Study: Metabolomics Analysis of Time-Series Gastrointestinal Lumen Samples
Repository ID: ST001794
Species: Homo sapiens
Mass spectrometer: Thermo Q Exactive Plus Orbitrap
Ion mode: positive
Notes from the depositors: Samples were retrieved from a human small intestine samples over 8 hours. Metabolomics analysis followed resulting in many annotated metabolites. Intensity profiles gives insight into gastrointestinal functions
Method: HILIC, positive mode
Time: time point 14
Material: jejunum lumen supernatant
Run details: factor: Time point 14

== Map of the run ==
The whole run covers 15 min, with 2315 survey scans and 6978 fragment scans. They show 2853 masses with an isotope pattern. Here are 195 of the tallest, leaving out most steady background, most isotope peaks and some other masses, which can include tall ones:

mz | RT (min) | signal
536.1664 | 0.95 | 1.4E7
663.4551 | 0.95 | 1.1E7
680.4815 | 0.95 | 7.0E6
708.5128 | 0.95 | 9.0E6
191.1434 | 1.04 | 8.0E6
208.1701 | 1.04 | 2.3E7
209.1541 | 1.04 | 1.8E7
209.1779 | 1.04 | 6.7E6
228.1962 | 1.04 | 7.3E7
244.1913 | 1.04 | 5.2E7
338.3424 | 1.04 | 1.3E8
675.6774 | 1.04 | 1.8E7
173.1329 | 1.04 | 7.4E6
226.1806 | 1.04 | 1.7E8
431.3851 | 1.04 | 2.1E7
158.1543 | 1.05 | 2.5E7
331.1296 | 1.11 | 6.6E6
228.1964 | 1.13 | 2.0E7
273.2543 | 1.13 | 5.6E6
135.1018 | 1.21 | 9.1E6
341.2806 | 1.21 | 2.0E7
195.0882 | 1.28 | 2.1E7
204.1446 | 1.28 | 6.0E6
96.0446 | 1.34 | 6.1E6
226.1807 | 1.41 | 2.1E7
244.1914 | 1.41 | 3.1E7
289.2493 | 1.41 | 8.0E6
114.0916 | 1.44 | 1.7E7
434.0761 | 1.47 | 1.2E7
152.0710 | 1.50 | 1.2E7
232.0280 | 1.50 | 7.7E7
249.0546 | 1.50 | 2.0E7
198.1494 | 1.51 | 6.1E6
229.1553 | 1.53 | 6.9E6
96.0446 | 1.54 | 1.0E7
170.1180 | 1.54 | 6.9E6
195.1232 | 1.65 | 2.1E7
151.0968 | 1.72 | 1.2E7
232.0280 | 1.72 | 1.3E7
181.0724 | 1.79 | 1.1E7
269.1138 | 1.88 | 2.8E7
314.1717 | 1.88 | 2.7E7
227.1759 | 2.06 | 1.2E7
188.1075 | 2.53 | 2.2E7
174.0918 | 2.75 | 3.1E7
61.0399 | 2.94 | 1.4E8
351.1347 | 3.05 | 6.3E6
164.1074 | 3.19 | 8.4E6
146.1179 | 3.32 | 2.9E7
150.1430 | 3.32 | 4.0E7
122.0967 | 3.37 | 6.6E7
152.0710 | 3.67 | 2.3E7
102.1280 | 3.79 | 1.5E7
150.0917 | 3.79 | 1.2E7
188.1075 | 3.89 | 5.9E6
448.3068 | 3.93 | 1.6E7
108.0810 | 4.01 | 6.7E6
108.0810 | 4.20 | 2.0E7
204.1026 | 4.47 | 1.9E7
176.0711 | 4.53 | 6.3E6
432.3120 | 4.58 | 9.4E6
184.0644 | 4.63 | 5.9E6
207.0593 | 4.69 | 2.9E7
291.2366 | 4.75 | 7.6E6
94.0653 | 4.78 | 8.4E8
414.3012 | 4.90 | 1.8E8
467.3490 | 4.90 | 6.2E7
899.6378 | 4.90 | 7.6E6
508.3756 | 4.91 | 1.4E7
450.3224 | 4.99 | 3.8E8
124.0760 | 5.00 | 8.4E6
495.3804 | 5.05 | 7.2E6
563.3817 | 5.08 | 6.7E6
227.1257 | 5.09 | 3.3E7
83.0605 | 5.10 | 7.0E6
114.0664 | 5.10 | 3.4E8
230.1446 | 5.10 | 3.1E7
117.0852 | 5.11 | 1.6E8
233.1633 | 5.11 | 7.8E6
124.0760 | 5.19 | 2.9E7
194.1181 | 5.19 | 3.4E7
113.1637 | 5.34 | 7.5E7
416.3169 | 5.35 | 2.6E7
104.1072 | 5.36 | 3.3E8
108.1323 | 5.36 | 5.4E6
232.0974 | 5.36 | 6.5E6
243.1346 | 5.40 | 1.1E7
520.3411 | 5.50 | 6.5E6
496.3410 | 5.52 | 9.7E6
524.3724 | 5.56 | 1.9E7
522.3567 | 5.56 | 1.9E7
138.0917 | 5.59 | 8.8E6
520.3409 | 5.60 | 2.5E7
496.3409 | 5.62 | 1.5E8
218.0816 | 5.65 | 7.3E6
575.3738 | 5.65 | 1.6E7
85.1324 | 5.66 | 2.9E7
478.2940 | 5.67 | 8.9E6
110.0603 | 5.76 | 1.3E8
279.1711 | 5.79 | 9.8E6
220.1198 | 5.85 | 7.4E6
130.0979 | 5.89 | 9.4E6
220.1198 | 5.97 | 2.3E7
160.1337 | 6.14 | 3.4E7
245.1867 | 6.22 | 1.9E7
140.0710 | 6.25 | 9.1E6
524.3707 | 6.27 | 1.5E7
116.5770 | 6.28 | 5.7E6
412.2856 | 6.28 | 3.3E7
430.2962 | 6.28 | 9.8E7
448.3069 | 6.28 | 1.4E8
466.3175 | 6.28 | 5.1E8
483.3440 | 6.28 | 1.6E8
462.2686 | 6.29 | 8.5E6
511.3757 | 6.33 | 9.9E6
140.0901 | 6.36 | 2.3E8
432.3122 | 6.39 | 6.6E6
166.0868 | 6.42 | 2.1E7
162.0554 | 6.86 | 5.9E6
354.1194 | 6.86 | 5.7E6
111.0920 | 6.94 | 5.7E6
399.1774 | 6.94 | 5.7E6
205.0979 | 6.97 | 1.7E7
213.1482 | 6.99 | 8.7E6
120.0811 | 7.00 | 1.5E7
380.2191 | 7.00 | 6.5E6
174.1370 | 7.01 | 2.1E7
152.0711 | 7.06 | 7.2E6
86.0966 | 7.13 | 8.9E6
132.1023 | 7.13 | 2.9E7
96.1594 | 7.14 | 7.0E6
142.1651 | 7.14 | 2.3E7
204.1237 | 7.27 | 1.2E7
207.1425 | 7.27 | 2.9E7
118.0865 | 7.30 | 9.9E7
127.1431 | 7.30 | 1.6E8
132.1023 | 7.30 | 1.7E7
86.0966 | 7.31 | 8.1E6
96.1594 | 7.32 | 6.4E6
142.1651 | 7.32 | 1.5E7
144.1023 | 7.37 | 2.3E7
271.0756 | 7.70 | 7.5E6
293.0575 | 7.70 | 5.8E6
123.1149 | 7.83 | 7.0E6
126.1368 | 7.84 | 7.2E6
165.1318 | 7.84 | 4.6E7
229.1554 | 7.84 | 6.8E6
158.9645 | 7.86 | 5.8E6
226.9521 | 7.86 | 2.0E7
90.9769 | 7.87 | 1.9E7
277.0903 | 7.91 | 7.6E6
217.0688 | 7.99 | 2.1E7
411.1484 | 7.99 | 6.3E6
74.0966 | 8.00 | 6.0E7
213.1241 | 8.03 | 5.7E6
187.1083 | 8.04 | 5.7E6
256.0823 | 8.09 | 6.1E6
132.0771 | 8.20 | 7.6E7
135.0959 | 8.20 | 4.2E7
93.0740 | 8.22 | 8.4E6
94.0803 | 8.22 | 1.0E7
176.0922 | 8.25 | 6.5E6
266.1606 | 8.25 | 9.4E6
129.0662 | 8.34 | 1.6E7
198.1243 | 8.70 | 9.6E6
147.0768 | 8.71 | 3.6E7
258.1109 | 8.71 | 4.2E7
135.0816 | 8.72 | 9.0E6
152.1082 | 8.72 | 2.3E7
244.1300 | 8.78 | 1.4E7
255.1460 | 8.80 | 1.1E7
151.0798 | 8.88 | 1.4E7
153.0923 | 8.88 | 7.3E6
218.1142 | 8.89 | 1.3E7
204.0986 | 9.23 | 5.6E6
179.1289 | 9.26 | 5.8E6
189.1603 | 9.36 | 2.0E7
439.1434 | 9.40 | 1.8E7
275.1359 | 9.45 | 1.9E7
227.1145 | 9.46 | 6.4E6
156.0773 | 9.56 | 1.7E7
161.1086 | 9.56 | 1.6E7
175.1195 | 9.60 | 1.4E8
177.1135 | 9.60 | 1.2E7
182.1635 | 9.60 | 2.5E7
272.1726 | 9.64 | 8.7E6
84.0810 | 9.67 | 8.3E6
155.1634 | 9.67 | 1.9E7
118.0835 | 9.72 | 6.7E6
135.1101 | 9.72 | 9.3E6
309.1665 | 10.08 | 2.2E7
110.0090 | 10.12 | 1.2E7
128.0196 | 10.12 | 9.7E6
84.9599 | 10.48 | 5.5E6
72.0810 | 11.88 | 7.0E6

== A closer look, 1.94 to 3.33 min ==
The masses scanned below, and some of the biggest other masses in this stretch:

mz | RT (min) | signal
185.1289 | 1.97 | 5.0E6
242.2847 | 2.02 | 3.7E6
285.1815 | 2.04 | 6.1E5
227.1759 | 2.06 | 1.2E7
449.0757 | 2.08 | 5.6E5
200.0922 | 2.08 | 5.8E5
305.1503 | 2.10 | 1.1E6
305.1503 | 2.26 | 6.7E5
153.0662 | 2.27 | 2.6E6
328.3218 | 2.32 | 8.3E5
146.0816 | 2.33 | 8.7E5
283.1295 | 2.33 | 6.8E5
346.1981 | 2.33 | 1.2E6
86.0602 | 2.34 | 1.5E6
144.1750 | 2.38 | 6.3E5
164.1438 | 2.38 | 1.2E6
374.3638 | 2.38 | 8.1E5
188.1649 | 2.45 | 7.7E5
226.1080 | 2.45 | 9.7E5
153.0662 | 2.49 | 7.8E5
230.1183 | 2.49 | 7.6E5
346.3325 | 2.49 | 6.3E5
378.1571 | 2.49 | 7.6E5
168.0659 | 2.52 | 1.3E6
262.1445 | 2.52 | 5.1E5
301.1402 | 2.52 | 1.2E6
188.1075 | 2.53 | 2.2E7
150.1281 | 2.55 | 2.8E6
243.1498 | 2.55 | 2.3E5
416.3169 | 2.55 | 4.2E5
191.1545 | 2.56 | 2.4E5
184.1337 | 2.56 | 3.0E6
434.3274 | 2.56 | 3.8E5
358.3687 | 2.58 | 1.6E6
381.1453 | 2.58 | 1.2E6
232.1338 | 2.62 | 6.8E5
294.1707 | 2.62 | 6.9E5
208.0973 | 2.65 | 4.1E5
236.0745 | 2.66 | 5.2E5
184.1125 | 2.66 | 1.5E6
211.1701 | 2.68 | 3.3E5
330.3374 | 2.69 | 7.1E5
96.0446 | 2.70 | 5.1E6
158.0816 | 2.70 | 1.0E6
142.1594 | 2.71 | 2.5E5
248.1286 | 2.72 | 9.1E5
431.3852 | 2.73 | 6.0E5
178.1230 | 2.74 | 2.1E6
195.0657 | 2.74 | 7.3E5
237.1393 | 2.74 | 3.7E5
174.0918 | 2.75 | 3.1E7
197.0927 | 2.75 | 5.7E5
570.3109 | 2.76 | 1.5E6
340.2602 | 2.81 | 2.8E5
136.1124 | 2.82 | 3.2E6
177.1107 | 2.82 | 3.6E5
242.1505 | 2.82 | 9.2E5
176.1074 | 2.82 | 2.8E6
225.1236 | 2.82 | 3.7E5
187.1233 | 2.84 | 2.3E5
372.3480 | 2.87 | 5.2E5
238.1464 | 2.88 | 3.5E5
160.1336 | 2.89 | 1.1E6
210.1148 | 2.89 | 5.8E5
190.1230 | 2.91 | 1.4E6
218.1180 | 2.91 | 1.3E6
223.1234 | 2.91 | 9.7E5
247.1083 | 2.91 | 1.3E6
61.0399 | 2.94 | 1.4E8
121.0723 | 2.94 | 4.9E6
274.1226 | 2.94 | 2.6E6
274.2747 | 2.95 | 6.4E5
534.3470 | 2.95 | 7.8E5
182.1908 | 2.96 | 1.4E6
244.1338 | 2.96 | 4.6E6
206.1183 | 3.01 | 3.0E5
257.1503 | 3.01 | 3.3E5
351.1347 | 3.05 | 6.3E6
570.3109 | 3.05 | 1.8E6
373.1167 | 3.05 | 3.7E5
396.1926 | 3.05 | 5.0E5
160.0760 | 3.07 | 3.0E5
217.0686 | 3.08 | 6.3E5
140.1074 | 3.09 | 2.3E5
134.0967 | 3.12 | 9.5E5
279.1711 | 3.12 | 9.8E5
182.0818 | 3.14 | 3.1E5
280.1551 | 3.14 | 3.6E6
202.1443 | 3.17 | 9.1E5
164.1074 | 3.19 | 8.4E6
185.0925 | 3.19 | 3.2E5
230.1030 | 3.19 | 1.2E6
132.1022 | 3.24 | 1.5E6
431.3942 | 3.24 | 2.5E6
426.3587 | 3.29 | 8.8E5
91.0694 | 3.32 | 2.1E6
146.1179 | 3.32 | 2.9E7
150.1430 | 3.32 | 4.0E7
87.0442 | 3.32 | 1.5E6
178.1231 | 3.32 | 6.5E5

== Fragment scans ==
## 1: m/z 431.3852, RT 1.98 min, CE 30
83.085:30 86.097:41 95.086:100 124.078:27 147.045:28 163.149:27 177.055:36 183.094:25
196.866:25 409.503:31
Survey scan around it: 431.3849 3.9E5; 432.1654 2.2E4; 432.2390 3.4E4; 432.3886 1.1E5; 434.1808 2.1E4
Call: Tentative composition C24H51N2O4+. A better scan would help confirm this.
Peaks:
  83.085 = C6H11+
  86.097 = C5H12N+
  95.086 = C7H11+
  163.149 = C12H19+

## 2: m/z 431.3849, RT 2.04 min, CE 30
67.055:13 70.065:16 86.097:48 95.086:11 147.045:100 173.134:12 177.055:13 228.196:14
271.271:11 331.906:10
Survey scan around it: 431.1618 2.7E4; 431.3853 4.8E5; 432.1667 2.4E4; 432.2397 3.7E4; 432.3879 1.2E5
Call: Tentative composition C24H51N2O4+. A better scan would help confirm this.

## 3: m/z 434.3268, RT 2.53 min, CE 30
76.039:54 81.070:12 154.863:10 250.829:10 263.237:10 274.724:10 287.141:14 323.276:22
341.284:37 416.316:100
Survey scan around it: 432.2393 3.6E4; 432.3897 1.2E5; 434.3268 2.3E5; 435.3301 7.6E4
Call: Likely Glycolithocholic acid, CC(CCC(=O)NCC(=O)O)C1CCC2C3CCC4CC(O)CCC4(C)C3CCC12C (C26H43NO4, [M+H]+).

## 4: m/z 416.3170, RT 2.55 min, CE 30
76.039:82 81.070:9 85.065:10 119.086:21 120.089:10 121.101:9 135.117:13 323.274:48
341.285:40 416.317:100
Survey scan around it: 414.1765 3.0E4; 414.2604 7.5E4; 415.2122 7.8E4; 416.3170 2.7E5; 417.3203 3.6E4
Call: Elutes with scan 3, and the two masses fit one molecule, C26H43NO4, as [M+H]+ there and [M+H-H2O]+ here. So this ion is probably C26H42NO3+.
Peaks:
  76.039 = C2H6NO2+
  81.070 = C6H9+
  85.065 = C5H9O+
  119.086 = C9H11+
  121.101 = C9H13+
  135.117 = C10H15+
  323.274 = C24H35+ loss of C2H7NO3
  341.285 = C24H37O+ loss of C2H5NO2
  416.317 = C26H42NO3+ (precursor)

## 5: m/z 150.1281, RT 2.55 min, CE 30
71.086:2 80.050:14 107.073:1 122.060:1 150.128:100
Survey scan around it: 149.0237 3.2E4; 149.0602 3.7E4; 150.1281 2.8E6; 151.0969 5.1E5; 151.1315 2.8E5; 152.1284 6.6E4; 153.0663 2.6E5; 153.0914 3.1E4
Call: The ion is C10H16N+. Likely class: Pyridines and derivatives.
Chance of each structure for C10H16N [M]+:
  0.16 1-pentylpyridin-1-ium, CCCCC[n+]1ccccc1
  0.10 1-(3-methylbutyl)pyridin-1-ium, CC(C)CC[n+]1ccccc1
  0.74 something else
Peaks:
  71.086 = C5H11+ loss of C5H5N
  80.050 = C5H6N+ loss of C5H10
  150.128 = C10H16N+ (precursor)

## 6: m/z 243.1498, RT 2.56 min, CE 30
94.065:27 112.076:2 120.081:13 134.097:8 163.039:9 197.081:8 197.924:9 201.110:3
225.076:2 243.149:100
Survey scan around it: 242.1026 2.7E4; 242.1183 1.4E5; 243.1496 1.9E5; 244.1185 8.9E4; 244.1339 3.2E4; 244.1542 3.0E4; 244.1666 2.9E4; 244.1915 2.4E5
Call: The ion is C15H19N2O+.
Chance of each structure for C15H18N2O [M+H]+:
  0.10 O=C1CC=CC2C3CC=CN4C=CCC(CN12)C34
  0.90 something else
Peaks:
  94.065 = C6H8N+
  112.076 = C6H10NO+
  120.081 = C8H10N+
  134.097 = C9H12N+
  243.149 = C15H19N2O+ (precursor)

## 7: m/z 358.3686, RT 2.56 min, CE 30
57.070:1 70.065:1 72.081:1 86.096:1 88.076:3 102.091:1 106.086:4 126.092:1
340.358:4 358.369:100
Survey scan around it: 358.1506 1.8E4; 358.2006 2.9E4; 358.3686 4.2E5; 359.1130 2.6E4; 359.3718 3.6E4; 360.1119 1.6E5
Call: The ion is C22H48NO2+.
Peaks:
  57.070 = C4H9+
  340.358 = C22H46NO+ loss of H2O
  358.369 = C22H48NO2+ (precursor)

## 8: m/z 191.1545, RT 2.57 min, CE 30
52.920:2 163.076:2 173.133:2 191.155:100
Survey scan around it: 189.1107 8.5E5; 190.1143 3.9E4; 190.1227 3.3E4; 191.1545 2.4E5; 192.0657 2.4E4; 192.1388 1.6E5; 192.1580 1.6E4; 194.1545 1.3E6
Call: The ion is C12H19N2+. Another ion of the same compound would help confirm this.

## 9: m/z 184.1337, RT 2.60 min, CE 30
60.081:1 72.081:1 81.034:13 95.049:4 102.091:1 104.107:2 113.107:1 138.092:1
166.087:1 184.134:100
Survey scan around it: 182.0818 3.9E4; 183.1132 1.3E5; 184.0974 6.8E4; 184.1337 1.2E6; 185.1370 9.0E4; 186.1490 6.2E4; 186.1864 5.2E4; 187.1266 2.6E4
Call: The ion is C10H18NO2+.
Peaks:
  60.081 = C3H10N+
  72.081 = C4H10N+
  81.034 = C5H5O+
  95.049 = C6H7O+ loss of C4H11NO
  102.091 = C5H12NO+ loss of C5H6O
  104.107 = C5H14NO+ loss of C5H4O
  138.092 = C8H12NO+ loss of C2H6O
  184.134 = C10H18NO2+ (precursor)

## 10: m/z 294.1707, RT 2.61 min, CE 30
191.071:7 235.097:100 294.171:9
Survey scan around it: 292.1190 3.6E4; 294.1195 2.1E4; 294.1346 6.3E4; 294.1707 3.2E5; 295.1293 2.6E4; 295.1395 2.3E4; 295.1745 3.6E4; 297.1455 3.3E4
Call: The ion is C16H24NO4+.
Peaks:
  191.071 = C11H11O3+
  235.097 = C13H15O4+ loss of C3H9N
  294.171 = C16H24NO4+ (precursor)

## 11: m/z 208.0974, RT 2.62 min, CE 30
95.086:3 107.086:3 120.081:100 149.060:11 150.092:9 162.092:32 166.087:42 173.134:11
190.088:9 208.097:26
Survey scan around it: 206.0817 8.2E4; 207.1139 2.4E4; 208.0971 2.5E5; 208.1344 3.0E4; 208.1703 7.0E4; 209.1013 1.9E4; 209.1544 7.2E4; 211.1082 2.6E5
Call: The ion is C11H14NO3+. Likely class: Carboxylic acids and derivatives.
Peaks:
  120.081 = C8H10N+ loss of C3H4O3
  149.060 = C9H9O2+ loss of C2H5NO
  150.092 = C9H12NO+ loss of C2H2O2
  162.092 = C10H12NO+ loss of CH2O2
  166.087 = C9H12NO2+ loss of C2H2O
  190.088 = C11H12NO2+ loss of H2O
  208.097 = C11H14NO3+ (precursor)

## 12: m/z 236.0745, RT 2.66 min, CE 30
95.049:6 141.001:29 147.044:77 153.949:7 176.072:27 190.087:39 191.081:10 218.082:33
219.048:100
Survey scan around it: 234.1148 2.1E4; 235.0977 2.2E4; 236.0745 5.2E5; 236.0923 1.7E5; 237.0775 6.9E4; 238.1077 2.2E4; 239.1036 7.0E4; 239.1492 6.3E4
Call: The ion is C12H14NO2S+.
Peaks:
  95.049 = C6H7O+
  141.001 = C6H5O2S+ loss of C6H9N
  147.044 = C9H7O2+ loss of C3H7NS
  176.072 = C10H10NO2+ loss of C2H4S
  190.087 = C11H12NO2+ loss of CH2S
  219.048 = C12H11O2S+ loss of NH3

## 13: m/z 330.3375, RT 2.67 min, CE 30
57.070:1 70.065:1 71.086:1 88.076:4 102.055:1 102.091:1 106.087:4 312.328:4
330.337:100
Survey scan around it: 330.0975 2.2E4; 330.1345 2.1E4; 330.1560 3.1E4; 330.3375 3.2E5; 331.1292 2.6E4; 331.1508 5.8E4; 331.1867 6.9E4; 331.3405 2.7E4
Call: The ion is C20H44NO2+.
Peaks:
  57.070 = C4H9+
  71.086 = C5H11+
  312.328 = C20H42NO+ loss of H2O
  330.337 = C20H44NO2+ (precursor)

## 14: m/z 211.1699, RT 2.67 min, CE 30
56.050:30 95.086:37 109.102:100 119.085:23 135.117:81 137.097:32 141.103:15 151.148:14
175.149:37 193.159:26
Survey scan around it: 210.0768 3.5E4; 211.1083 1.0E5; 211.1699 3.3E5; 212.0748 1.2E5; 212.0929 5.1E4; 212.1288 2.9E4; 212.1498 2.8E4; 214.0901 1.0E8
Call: The ion is C13H23O2+.
Peaks:
  95.086 = C7H11+
  109.102 = C8H13+
  135.117 = C10H15+ loss of C3H8O2
  137.097 = C9H13O+ loss of C4H10O
  151.148 = C11H19+ loss of C2H4O2
  175.149 = C13H19+ loss of 2 H2O
  193.159 = C13H21O+ loss of H2O

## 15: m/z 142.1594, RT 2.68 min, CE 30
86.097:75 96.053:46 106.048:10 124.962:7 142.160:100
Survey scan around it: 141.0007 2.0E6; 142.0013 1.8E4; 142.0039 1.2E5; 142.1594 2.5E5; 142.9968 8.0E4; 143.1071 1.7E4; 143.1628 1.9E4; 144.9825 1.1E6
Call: The ion is C9H20N+.
Peaks:
  86.097 = C5H12N+ loss of C4H8
  142.160 = C9H20N+ (precursor)

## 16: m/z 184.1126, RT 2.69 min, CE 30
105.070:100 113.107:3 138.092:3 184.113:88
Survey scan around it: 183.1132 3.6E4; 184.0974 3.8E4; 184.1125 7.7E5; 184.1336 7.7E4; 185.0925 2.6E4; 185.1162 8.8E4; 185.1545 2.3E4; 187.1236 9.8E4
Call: Ion C13H14N+, likely [M]+ of C13H14N; structure open.
Chance of each structure for C13H14N [M]+:
  0.18 1-[(3-methylphenyl)methyl]pyridin-1-ium, Cc1cccc(C[n+]2ccccc2)c1
  0.14 1-(2-phenylethyl)pyridin-1-ium, c1ccc(CC[n+]2ccccc2)cc1
  0.08 1-[(2-methylphenyl)methyl]pyridin-1-ium, Cc1ccccc1C[n+]1ccccc1
  0.60 something else
Peaks:
  105.070 = C8H9+ loss of C5H5N
  184.113 = C13H14N+ (precursor)

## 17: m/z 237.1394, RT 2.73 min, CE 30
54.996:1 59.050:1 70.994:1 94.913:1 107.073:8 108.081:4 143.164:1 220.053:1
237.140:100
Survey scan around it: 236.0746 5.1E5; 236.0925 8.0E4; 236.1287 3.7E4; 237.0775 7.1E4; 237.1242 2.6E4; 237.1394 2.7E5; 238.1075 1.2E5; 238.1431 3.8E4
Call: The ion is C16H17N2+. A better scan would help confirm this.
Peaks:
  107.073 = C7H9N+•
  108.081 = C7H10N+
  237.140 = C16H17N2+ (precursor)

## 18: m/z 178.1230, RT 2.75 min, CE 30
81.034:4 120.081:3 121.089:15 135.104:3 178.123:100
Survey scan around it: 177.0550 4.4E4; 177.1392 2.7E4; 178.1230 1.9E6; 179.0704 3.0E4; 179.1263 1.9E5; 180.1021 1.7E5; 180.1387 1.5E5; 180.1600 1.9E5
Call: The ion is C11H16NO+.
Peaks:
  81.034 = C5H5O+ loss of C6H11N
  120.081 = C8H10N+ loss of C3H6O
  121.089 = C8H11N+•
  135.104 = C9H13N+•
  178.123 = C11H16NO+ (precursor)

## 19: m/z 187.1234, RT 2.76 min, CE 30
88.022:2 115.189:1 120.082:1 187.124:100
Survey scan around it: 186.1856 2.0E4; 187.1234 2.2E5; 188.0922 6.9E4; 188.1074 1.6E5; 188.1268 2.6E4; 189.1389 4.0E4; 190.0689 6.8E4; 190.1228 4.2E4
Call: The ion is C12H15N2+. Another ion of the same compound would help confirm this.

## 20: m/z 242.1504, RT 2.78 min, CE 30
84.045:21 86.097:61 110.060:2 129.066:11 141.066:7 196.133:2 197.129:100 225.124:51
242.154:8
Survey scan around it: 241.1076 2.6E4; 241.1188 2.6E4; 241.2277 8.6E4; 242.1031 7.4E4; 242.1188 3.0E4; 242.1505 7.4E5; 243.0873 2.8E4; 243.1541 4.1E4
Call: [M+H]+ of C11H19N3O3; a weak lead is CC(C)CC1NC(=O)C(CCC(N)=O)NC1=O or something close to it. Likely class: Carboxylic acids and derivatives.
Peaks:
  84.045 = C4H6NO+
  86.097 = C5H12N+
  129.066 = C5H9N2O2+
  141.066 = C6H9N2O2+
  197.129 = C10H17N2O2+ loss of CH3NO
  225.124 = C11H17N2O3+ loss of NH3

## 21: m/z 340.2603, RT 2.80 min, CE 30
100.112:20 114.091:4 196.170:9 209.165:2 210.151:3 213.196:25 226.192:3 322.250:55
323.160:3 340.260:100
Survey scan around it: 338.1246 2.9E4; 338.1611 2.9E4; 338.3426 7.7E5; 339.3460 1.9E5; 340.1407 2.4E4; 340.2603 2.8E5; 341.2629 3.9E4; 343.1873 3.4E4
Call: Ion C18H34N3O3+, likely [M+H]+ of C18H33N3O3; structure open.
Chance of each structure for C18H33N3O3 [M+H]+:
  0.17 O=C1CCCCCNC(=O)CCCCC(=O)NCCCCCCN1 (in silico)
  0.12 O=C1CCCCCNC(=O)CCCCCNC(=O)CCCCCN1
  0.71 something else
Peaks:
  100.112 = C6H14N+
  114.091 = C6H12NO+
  196.170 = C12H22NO+
  209.165 = C12H21N2O+
  213.196 = C12H25N2O+
  226.192 = C12H24N3O+
  322.250 = C18H32N3O2+ loss of H2O
  340.260 = C18H34N3O3+ (precursor)

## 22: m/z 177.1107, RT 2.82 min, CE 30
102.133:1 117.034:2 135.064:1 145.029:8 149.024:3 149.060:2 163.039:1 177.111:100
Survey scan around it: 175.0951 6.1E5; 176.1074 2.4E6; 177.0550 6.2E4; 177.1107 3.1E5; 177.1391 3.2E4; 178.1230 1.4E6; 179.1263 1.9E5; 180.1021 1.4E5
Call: The ion is C11H14NO+. What was isolated is the M+1 isotope of that ion.

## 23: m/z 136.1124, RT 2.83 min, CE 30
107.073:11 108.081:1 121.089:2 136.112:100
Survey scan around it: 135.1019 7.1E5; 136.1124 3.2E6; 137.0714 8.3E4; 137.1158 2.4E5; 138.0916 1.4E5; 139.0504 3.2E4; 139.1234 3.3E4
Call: The ion is C9H14N+.
Peaks:
  107.073 = C7H9N+•
  108.081 = C7H10N+ loss of C2H4
  121.089 = C8H11N+•
  136.112 = C9H14N+ (precursor)

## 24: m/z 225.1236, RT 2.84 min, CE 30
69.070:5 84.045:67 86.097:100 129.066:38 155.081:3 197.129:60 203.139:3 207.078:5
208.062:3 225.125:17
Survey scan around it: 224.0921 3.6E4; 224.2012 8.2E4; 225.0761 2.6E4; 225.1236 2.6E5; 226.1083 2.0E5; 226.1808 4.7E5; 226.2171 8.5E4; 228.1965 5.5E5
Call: Elutes with scan 20, and the two masses fit one molecule, C11H19N3O3, as [M+H]+ there and [M+H-NH3]+ here. So this ion is probably C11H17N2O3+.
Chance of each structure:
  0.14 Pyroglutamylleucine, CC(C)CC(NC(=O)C1CCC(=O)N1)C(=O)O as [M+H-H2O]+
  0.13 CC(C)CC1NC(=O)C(CCC(=O)O)NC1=O as [M+H-H2O]+
  0.03 CC(C)CC1NC(=O)C2CC(=O)CN2C1=O as [M+H]+ (in silico)
  0.70 something else
Peaks:
  69.070 = C5H9+
  84.045 = C4H6NO+
  86.097 = C5H12N+
  129.066 = C5H9N2O2+ loss of C6H8O
  197.129 = C10H17N2O2+ loss of CO
  225.125 = C11H17N2O3+ (precursor)

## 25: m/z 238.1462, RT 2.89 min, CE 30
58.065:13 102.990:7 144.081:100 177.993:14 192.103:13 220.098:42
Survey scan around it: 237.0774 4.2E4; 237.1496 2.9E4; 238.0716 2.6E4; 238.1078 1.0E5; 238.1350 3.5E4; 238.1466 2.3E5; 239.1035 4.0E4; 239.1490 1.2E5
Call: By mass alone: 58.065 C3H8N+.

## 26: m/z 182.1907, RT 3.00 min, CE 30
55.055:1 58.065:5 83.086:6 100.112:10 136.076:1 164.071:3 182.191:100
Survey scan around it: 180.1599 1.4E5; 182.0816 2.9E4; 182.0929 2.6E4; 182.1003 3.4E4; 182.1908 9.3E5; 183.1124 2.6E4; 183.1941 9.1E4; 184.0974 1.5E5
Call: The ion is C12H24N+.
Peaks:
  55.055 = C4H7+
  58.065 = C3H8N+
  83.086 = C6H11+ loss of C6H13N
  100.112 = C6H14N+ loss of C6H10
  182.191 = C12H24N+ (precursor)

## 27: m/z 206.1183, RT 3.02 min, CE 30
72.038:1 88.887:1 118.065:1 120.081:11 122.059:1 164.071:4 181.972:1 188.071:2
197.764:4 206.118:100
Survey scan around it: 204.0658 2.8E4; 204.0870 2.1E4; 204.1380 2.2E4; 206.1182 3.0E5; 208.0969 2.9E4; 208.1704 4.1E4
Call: Ion C12H16NO2+, likely [M+H]+ of C12H15NO2; structure open.
Peaks:
  118.065 = C8H8N+ loss of C4H8O2
  120.081 = C8H10N+ loss of C4H6O2
  122.059 = C7H8NO+ loss of C5H8O
  164.071 = C9H10NO2+ loss of C3H6
  206.118 = C12H16NO2+ (precursor)

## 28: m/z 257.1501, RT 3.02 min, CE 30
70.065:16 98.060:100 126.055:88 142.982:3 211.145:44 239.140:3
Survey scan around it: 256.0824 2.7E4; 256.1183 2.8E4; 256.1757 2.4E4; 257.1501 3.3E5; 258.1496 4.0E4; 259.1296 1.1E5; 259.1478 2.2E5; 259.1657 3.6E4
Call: Ion C12H21N2O4+, likely [M+H]+ of C12H20N2O4; structure open. Likely class: Carboxylic acids and derivatives.
Chance of each structure for C12H20N2O4 [M+H]+:
  0.16 CCC(C)C(NC(=O)CN1CCCC1=O)C(=O)O
  0.12 CCC(C)C(NC(=O)C1CCCN1C=O)C(=O)O (in silico)
  0.72 something else
Peaks:
  70.065 = C4H8N+
  98.060 = C5H8NO+
  126.055 = C6H8NO2+
  211.145 = C11H19N2O2+ loss of CH2O2

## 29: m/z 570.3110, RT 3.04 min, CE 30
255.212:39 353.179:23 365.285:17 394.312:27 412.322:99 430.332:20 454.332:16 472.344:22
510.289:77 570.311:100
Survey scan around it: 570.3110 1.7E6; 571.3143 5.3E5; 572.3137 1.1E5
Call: Ion C29H48NO8S+, likely [M+H]+ of C29H47NO8S; structure open. Likely class: Steroids and steroid derivatives.
Peaks:
  255.212 = C19H27+
  353.179 = C19H29O4S+
  365.285 = C26H37O+
  394.312 = C27H40NO+
  412.322 = C27H42NO2+
  430.332 = C27H44NO3+
  472.344 = C29H46NO4+ loss of H2O4S
  510.289 = C27H44NO6S+ loss of C2H4O2
  570.311 = C29H48NO8S+ (precursor)

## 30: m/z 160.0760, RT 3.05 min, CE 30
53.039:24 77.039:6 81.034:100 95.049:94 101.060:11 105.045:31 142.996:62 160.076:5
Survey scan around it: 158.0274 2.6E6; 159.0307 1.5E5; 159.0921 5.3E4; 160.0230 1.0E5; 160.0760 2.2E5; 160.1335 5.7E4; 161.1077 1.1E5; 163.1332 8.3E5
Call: Tentative composition C10H10NO+.
Chance of each structure for C10H9NO [M+H]+:
  0.17 N-prop-2-ynylbenzamide, C#CCNC(=O)c1ccccc1
  0.83 something else
Peaks:
  53.039 = C4H5+
  77.039 = C6H5+ loss of C4H5NO
  81.034 = C5H5O+ loss of C5H5N
  95.049 = C6H7O+ loss of C4H3N
  160.076 = C10H10NO+ (precursor)

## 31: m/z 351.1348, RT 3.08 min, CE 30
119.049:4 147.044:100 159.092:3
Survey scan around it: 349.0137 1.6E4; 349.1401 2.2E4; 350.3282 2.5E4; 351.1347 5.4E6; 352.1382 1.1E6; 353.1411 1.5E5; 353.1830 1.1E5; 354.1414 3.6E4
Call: Ion C20H19N2O4+, likely [M+H]+ of C20H18N2O4; structure open.
Chance of each structure for C20H18N2O4 [M+H]+:
  0.21 O=C(C=Cc1ccc(O)cc1)NC(Cc1c[nH]c2ccccc12)C(=O)O
  0.79 something else
Peaks:
  147.044 = C9H7O2+

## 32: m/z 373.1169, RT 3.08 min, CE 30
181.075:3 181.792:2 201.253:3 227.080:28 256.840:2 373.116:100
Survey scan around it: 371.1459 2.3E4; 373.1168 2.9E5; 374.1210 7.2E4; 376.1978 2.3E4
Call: Elutes with scan 31, and together they fit one molecule, C20H18N2O4, as [M+H]+ there and [M+Na]+ here. That would make the ion C20H18N2NaO4+.
Chance of each structure for C20H18N2O4 [M+Na]+:
  0.24 O=C(C=Cc1ccc(O)cc1)NC(Cc1c[nH]c2ccccc12)C(=O)O
  0.76 something else
Peaks:
  181.075 = C10H10N2Na+
  227.080 = C11H12N2NaO2+
  373.116 = C20H18N2NaO4+ (precursor)

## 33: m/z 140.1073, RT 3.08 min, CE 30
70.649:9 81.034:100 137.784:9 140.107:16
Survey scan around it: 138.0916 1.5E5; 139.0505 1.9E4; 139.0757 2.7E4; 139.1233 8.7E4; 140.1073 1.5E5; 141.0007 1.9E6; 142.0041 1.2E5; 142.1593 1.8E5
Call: The ion is C8H14NO+. Another ion of the same compound would help confirm this.
Peaks:
  81.034 = C5H5O+ loss of C3H9N
  140.107 = C8H14NO+ (precursor)

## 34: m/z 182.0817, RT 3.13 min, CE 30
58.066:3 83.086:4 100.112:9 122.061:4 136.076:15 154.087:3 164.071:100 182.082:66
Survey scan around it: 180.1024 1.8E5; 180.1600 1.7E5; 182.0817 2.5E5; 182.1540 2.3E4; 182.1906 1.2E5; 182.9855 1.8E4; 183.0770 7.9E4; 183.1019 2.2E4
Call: The ion is C9H12NO3+.
Peaks:
  83.086 = C6H11+ loss of C3HNO3
  122.061 = C7H8NO+ loss of C2H4O2
  136.076 = C8H10NO+ loss of CH2O2
  164.071 = C9H10NO2+ loss of H2O
  182.082 = C9H12NO3+ (precursor)

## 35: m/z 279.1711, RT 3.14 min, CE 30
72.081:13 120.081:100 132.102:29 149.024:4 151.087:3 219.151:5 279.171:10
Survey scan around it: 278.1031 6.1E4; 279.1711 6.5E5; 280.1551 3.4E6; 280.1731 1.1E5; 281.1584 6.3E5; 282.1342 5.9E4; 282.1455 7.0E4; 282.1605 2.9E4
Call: Ion C15H23N2O3+, likely [M+H]+ of C15H22N2O3; structure open. Likely class: Carboxylic acids and derivatives.
Peaks:
  72.081 = C4H10N+
  120.081 = C8H10N+
  132.102 = C6H14NO2+
  149.024 = C8H5O3+
  219.151 = C13H19N2O+ loss of C2H4O2
  279.171 = C15H23N2O3+ (precursor)

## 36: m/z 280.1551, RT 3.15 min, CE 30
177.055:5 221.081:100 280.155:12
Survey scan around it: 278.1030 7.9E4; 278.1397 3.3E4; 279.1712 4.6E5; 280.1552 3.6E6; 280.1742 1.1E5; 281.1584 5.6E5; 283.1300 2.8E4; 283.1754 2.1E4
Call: Ion C15H22NO4+, likely [M]+ of C15H22NO4; structure open. Likely class: Cinnamic acids and derivatives.
Chance of each structure for C15H22NO4 [M]+:
  0.46 Feruloylcholine, COc1cc(C=CC(=O)OCC[N+](C)(C)C)ccc1O
  0.54 something else
Peaks:
  177.055 = C10H9O3+
  221.081 = C12H13O4+ loss of C3H9N
  280.155 = C15H22NO4+ (precursor)

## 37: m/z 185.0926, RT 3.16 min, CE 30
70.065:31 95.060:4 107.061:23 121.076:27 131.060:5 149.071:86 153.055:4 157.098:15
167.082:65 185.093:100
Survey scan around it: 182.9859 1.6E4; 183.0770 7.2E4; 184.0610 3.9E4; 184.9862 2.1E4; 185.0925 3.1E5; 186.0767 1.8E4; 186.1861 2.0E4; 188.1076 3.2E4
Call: Ion C8H13N2O3+, likely [M+H]+ of C8H12N2O3; structure open.
Chance of each structure for C8H12N2O3 [M+H]+:
  0.32 O=C1NC(CO)C(=O)N2CCCC12
  0.03 3-[3-(hydroxymethyl)pyrazin-2-yl]propane-1,2-diol, OCc1nccnc1CC(O)CO
  0.65 something else
Peaks:
  70.065 = C4H8N+
  95.060 = C5H7N2+ loss of C3H6O3
  107.061 = C6H7N2+ loss of C2H6O3
  121.076 = C7H9N2+ loss of CH2O2 + H2O
  131.060 = C8H7N2+ loss of 3 H2O
  149.071 = C8H9N2O+ loss of 2 H2O
  157.098 = C7H13N2O2+ loss of CO
  167.082 = C8H11N2O2+ loss of H2O
  185.093 = C8H13N2O3+ (precursor)

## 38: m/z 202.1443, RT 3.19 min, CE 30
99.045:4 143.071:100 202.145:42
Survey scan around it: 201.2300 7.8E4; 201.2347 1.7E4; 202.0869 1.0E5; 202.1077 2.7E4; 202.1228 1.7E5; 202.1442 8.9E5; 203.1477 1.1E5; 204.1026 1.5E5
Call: The ion is C10H20NO3+.
Chance of each structure for C10H20NO3 [M]+:
  0.35 trimethyl-[2-(4-oxopentanoyloxy)ethyl]azanium, CC(=O)CCC(=O)OCC[N+](C)(C)C
  0.65 something else
Peaks:
  143.071 = C7H11O3+ loss of C3H9N
  202.145 = C10H20NO3+ (precursor)

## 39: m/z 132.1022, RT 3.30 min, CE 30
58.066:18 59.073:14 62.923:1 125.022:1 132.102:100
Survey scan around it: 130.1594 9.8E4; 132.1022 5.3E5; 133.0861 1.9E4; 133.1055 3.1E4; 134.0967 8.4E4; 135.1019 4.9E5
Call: The ion is C6H14NO2+.
Chance of each structure for C6H14NO2 [M]+:
  0.21 (2-methoxy-2-oxoethyl)-trimethylazanium, COC(=O)C[N+](C)(C)C
  0.79 something else
Peaks:
  58.066 = C3H8N+ loss of C3H6O2
  132.102 = C6H14NO2+ (precursor)

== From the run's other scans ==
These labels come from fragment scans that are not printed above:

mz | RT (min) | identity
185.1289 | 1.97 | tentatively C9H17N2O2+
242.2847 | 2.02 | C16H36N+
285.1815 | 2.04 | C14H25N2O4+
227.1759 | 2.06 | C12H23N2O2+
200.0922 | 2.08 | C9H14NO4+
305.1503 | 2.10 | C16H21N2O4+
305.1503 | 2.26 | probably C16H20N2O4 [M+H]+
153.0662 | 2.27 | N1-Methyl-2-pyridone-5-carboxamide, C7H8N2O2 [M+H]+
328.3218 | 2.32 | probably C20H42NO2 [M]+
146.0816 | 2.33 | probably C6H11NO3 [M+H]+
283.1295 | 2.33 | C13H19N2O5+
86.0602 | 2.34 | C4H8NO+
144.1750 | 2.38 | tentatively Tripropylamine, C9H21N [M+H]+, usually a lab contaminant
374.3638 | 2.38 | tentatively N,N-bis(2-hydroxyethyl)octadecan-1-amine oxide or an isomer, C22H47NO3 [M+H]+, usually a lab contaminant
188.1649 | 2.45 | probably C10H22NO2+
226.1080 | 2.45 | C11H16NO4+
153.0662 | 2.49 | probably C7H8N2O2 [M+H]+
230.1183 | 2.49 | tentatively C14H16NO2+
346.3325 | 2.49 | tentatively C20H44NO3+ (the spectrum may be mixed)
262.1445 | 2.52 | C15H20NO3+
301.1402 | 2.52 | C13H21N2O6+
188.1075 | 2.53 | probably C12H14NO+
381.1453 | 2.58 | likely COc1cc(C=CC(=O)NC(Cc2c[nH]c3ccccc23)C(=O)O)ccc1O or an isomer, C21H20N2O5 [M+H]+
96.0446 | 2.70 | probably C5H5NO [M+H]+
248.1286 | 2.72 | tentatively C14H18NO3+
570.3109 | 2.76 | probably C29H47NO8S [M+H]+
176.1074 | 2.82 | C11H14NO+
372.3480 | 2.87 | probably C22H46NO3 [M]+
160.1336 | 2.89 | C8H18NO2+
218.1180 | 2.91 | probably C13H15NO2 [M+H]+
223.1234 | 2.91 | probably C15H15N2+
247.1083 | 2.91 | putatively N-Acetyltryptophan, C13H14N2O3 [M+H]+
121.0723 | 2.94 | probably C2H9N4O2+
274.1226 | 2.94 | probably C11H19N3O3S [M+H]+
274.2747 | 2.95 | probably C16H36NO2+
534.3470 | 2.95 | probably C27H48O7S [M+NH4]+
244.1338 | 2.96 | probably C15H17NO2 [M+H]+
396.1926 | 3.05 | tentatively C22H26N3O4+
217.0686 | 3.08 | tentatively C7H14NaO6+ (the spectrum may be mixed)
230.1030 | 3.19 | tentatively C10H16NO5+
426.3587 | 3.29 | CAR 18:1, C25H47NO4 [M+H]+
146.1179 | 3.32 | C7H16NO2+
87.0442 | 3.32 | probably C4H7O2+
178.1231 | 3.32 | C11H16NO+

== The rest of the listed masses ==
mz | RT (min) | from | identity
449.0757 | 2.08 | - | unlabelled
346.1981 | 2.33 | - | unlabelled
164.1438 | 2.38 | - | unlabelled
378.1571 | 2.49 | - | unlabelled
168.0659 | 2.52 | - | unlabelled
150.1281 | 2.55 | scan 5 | C10H16N+
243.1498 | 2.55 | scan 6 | C15H19N2O+
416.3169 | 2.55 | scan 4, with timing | probably [M+H-H2O]+ of the molecule that gives 434.3274 (likely Glycolithocholic acid)
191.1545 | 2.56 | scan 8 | probably C12H19N2+
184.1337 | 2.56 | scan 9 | C10H18NO2+
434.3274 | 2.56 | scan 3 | likely Glycolithocholic acid, C26H43NO4 [M+H]+
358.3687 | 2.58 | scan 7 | C22H48NO2+
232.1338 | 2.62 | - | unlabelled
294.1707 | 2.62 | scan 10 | C16H24NO4+
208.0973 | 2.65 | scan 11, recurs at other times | C11H14NO3+ (perhaps background, or a peak's tail)
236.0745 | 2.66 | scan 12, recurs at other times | C12H14NO2S+ (perhaps background, or a peak's tail)
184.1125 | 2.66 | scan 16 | probably C13H14N [M]+
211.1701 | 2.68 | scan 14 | C13H23O2+
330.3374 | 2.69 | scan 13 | C20H44NO2+
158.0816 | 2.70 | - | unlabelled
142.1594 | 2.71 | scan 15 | C9H20N+
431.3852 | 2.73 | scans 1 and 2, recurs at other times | tentatively C24H51N2O4+ (perhaps background, or a peak's tail)
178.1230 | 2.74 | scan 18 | C11H16NO+
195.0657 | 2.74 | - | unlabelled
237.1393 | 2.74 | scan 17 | probably C16H17N2+
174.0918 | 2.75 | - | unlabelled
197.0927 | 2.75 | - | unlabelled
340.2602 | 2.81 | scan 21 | probably C18H33N3O3 [M+H]+
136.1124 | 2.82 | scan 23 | C9H14N+
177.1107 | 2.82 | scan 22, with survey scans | probably an isotope peak of 176.1074
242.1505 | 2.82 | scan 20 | tentatively CC(C)CC1NC(=O)C(CCC(N)=O)NC1=O or an isomer, C11H19N3O3 [M+H]+
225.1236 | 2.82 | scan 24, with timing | probably [M+H-NH3]+ of the molecule that gives 242.1505 (tentatively CC(C)CC1NC(=O)C(CCC(N)=O)NC1=O or an isomer)
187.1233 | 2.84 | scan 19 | probably C12H15N2+
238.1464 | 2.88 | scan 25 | unlabelled
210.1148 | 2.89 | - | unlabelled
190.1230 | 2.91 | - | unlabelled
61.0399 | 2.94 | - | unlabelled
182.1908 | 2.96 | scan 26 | C12H24N+
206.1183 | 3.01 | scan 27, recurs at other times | probably C12H15NO2 [M+H]+ (perhaps background, or a peak's tail)
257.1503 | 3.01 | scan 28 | probably C12H20N2O4 [M+H]+
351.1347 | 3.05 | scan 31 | probably C20H18N2O4 [M+H]+
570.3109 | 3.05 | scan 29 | probably C29H47NO8S [M+H]+
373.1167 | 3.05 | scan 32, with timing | probably [M+Na]+ of the molecule that gives 351.1347 (C20H18N2O4)
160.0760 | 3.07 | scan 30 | tentatively C10H10NO+
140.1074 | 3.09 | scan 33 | probably C8H14NO+
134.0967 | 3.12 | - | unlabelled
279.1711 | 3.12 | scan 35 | probably C15H22N2O3 [M+H]+
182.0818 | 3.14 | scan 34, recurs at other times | C9H12NO3+ (perhaps background, or a peak's tail)
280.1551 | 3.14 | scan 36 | probably C15H22NO4 [M]+
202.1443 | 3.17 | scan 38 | C10H20NO3+
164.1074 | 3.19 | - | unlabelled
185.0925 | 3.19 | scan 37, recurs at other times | probably C8H12N2O3 [M+H]+ (perhaps background, or a peak's tail)
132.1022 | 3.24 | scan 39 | C6H14NO2+
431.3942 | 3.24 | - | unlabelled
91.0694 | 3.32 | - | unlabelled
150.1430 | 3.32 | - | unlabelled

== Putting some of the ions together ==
- At 2.56 min, 2 masses probably come from one molecule, likely Glycolithocholic acid (C26H43NO4): 434.3274 [M+H]+ and 416.3169 [M+H-H2O]+.
- At 2.82 min, 2 masses probably come from one molecule, tentatively CC(C)CC1NC(=O)C(CCC(N)=O)NC1=O or an isomer (C11H19N3O3): 242.1505 [M+H]+ and 225.1236 [M+H-NH3]+.
- At 3.05 min, 2 masses probably come from one molecule, C20H18N2O4: 351.1347 [M+H]+ and 373.1167 [M+Na]+.